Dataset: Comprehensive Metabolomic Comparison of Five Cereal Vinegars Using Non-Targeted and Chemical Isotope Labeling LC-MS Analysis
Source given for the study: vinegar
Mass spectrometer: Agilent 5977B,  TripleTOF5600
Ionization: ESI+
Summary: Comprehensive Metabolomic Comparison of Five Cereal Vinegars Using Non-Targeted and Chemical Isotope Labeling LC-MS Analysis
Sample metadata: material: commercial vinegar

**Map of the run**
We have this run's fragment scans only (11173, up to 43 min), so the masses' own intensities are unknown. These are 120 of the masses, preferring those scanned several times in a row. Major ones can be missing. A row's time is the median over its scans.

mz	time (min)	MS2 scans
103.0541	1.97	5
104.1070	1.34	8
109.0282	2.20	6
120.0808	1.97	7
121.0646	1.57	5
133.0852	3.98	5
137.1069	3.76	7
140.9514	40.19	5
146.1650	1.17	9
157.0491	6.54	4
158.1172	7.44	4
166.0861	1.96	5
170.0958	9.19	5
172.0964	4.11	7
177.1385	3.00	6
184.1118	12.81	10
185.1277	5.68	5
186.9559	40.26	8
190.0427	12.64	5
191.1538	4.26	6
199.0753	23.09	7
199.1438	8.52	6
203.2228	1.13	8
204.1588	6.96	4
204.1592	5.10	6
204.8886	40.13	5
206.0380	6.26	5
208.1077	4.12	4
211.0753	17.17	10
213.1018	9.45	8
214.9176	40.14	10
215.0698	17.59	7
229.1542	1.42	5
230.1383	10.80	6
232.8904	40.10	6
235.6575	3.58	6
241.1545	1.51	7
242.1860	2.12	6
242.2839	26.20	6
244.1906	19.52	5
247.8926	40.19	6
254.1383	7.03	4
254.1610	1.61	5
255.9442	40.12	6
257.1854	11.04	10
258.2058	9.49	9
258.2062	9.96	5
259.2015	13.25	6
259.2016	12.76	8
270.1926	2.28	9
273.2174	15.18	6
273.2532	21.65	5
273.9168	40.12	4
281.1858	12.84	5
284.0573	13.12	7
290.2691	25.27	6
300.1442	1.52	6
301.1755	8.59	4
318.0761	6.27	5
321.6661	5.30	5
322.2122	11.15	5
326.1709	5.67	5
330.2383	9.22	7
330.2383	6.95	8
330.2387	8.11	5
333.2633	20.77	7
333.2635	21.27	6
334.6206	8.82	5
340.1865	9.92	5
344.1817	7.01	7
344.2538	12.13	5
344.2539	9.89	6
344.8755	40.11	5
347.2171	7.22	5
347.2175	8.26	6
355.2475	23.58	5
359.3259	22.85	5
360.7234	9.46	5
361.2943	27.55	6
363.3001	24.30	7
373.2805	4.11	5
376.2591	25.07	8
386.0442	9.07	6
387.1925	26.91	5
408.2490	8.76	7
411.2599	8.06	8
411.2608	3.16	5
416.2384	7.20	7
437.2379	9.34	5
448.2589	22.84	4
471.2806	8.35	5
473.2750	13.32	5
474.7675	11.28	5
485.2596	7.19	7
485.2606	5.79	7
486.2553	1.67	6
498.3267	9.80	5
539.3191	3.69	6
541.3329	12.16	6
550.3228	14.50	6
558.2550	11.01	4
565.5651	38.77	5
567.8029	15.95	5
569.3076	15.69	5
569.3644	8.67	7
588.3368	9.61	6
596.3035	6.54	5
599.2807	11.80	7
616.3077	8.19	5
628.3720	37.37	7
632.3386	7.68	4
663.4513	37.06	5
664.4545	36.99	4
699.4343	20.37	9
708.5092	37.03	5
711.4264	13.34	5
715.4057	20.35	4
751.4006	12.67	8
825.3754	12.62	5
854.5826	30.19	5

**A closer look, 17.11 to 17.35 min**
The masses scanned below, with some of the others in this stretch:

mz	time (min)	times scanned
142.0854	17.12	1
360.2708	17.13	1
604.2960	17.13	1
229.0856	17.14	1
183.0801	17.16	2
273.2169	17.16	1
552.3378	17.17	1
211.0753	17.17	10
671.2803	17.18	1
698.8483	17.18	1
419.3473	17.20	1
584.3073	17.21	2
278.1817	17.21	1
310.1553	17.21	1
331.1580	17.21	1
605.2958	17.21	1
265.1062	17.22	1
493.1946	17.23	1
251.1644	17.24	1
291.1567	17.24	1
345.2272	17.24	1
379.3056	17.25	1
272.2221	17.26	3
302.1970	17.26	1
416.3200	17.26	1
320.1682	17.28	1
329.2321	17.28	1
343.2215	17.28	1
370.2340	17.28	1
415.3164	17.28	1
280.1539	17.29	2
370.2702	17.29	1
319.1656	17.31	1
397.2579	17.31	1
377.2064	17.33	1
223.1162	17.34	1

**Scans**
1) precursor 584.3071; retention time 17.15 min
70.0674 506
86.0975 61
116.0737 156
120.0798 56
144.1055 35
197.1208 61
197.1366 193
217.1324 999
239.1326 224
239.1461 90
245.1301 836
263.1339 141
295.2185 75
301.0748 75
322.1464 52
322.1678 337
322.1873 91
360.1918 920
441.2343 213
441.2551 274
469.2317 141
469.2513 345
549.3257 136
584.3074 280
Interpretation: Ion C30H42N5O7+, likely [M+H]+ of C30H41N5O7; structure open.

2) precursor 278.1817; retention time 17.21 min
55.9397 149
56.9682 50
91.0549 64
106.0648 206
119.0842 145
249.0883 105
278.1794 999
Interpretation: Unassigned.

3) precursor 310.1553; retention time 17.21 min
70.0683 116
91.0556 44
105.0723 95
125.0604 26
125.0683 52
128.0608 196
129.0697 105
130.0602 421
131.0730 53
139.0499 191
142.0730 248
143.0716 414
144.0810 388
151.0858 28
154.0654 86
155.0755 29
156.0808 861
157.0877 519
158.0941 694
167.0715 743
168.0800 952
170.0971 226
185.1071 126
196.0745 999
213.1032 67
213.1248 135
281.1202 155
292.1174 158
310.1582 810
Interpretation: By mass alone: 170.0971 C12H12N+, 156.0808 C11H10N+, 144.0810 C10H10N+, 139.0499 C6H7N2O2+, 129.0697 C10H9+.

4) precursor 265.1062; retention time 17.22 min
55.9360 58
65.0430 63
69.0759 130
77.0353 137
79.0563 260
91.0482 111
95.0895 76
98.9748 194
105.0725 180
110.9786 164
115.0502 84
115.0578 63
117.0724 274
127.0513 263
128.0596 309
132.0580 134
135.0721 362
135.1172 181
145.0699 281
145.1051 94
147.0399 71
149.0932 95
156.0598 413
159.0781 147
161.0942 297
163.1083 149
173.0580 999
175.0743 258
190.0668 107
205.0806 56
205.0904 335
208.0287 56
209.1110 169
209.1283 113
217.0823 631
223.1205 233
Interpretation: Best ion formula, uncertain: C14H17O5+. Much of the strong signal is not assigned to this ion.

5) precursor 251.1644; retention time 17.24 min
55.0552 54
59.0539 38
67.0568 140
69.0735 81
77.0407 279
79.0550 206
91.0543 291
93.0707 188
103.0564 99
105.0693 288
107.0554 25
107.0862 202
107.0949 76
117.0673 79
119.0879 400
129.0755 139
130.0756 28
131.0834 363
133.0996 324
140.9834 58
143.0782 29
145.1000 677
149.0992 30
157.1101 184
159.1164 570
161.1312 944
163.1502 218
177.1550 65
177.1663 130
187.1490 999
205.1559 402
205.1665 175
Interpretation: Losses from the precursor: CH2O2 + H2O to 187.1490. By mass alone: 107.0862 C8H11+, 93.0707 C7H9+, 91.0543 C7H7+, 79.0550 C6H7+, 55.0552 C4H7+.

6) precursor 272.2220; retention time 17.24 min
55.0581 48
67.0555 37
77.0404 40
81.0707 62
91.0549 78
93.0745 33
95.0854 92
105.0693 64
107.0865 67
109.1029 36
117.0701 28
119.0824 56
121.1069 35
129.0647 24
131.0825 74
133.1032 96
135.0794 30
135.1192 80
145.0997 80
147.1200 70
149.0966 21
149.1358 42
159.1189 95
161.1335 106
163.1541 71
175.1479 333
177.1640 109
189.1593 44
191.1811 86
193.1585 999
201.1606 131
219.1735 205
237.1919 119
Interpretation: Ion C15H30NO3+, likely [M+NH4]+ of C15H26O3; structure open.

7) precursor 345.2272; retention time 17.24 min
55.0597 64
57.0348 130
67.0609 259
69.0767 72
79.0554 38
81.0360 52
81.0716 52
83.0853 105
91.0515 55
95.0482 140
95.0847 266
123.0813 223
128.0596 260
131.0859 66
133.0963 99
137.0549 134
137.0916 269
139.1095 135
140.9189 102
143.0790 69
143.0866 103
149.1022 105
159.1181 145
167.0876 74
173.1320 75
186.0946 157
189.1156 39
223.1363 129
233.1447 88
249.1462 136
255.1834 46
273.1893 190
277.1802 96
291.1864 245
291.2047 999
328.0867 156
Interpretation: By mass alone: 159.1181 C12H15+, 143.0866 C11H11+, 133.0963 C5H13N2O2+, 123.0813 C8H11O+, 83.0853 C6H11+.

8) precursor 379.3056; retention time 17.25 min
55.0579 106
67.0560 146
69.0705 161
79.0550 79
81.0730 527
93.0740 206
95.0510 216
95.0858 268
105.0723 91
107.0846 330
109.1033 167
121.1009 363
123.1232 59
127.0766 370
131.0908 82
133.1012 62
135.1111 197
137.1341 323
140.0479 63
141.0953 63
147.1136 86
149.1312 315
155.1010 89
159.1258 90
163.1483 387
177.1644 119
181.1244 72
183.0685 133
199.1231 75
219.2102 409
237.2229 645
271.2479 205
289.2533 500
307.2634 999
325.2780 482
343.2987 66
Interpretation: By mass alone: 163.1483 C12H19+, 127.0766 C7H11O2+, 121.1009 C9H13+, 95.0858 C7H11+, 69.0705 C5H9+.

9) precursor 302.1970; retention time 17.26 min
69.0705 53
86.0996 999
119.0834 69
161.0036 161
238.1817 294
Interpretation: Losses from the precursor: CH2O2 + H2O to 238.1817. By mass alone: 69.0705 C5H9+.

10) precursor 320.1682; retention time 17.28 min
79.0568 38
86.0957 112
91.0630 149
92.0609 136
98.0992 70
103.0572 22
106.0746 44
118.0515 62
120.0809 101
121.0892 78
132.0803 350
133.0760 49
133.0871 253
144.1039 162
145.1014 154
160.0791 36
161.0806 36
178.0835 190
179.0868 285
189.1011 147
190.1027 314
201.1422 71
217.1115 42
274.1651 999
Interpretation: Losses from the precursor: CH2O2 to 274.1651. Best ion formula, uncertain: C17H23N2O4+. What was isolated is the M+1 isotope of that ion.

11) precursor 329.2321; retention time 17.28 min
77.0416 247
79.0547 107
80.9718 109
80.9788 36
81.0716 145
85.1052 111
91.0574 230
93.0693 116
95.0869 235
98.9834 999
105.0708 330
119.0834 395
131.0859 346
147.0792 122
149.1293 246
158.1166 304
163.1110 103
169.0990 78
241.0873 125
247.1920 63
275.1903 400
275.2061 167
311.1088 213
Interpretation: Best ion formula, uncertain: C18H33O5+. This spectrum alone may not be enough to confirm it. Much of the strong signal is not assigned to this ion.

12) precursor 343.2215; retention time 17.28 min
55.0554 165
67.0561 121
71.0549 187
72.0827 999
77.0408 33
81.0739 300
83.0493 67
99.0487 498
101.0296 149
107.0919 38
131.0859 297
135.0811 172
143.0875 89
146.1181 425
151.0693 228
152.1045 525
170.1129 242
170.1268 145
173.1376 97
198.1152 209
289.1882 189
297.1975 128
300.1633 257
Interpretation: Best ion formula, uncertain: C17H31N2O5+. Much of the strong signal is not assigned to this ion.

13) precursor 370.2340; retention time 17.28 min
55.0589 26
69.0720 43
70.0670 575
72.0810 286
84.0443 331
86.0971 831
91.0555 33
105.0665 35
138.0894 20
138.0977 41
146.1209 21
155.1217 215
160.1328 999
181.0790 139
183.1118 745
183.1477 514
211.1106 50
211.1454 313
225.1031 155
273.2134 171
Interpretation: By mass alone: 86.0971 C5H12N+, 84.0443 C4H6NO+, 72.0810 C4H10N+.

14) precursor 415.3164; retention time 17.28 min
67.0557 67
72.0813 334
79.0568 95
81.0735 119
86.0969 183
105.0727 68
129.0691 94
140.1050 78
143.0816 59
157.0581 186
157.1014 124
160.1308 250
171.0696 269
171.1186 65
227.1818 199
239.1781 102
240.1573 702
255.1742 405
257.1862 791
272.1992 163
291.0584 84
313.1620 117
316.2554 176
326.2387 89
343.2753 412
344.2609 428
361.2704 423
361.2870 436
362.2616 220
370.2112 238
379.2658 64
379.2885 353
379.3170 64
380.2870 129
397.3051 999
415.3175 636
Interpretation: Losses from the precursor: H2O to 397.3051, 3 H2O to 361.2870. By mass alone: 157.1014 C12H13+, 86.0969 C5H12N+, 72.0813 C4H10N+.

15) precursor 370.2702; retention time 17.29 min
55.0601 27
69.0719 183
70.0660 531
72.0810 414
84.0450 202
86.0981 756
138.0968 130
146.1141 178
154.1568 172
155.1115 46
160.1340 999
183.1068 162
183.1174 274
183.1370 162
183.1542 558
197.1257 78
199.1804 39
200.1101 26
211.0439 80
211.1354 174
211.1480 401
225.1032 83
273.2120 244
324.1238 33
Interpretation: By mass alone: 160.1340 C8H18NO2+, 84.0450 C4H6NO+, 72.0810 C4H10N+, 70.0660 C4H8N+.

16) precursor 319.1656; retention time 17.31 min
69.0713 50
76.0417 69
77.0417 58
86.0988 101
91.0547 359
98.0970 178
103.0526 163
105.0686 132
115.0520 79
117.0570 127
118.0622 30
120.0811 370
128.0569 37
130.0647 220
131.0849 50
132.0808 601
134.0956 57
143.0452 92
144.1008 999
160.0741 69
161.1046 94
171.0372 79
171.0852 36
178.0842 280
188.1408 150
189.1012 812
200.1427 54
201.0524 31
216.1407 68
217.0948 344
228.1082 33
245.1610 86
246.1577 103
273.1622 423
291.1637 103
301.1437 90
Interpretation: Losses from the precursor: CH2O2 to 273.1622. Ion C17H23N2O4+, likely [M+H]+ of C17H22N2O4; structure open. Class: Carboxylic acids and derivatives.

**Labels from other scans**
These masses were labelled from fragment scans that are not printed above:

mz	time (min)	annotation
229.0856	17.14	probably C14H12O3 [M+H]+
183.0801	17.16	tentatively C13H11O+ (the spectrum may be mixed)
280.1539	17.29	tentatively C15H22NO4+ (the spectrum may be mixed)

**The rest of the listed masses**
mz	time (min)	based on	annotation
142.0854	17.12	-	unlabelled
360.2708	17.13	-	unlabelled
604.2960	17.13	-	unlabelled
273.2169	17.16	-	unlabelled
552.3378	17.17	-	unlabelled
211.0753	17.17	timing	probably [M+H-H2O]+ of the molecule that gives 229.0856 (C14H12O3)
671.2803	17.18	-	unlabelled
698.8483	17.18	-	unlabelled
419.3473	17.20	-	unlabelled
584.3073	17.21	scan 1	probably C30H41N5O7 [M+H]+
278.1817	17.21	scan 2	unlabelled
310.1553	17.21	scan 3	unlabelled
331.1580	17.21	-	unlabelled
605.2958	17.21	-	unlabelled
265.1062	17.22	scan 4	tentatively C14H17O5+ (the spectrum may be mixed)
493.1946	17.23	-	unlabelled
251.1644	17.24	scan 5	unlabelled
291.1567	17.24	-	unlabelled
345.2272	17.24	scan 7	unlabelled
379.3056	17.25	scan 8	unlabelled
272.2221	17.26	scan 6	probably C15H26O3 [M+NH4]+
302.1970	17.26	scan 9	unlabelled
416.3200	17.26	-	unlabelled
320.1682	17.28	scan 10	perhaps an isotope peak of C17H23N2O4+
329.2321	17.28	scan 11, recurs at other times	tentatively C18H33O5+ (the spectrum may be mixed) (perhaps background, or a peak's tail)
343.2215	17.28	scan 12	tentatively C17H31N2O5+ (the spectrum may be mixed)
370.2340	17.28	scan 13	unlabelled
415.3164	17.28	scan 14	unlabelled
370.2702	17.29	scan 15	unlabelled
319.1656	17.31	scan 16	probably C17H22N2O4 [M+H]+
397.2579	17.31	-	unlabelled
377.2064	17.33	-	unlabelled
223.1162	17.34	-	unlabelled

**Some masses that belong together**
- At 17.14 min, 2 masses probably come from one molecule, C14H12O3: 229.0856 [M+H]+ and 211.0753 [M+H-H2O]+.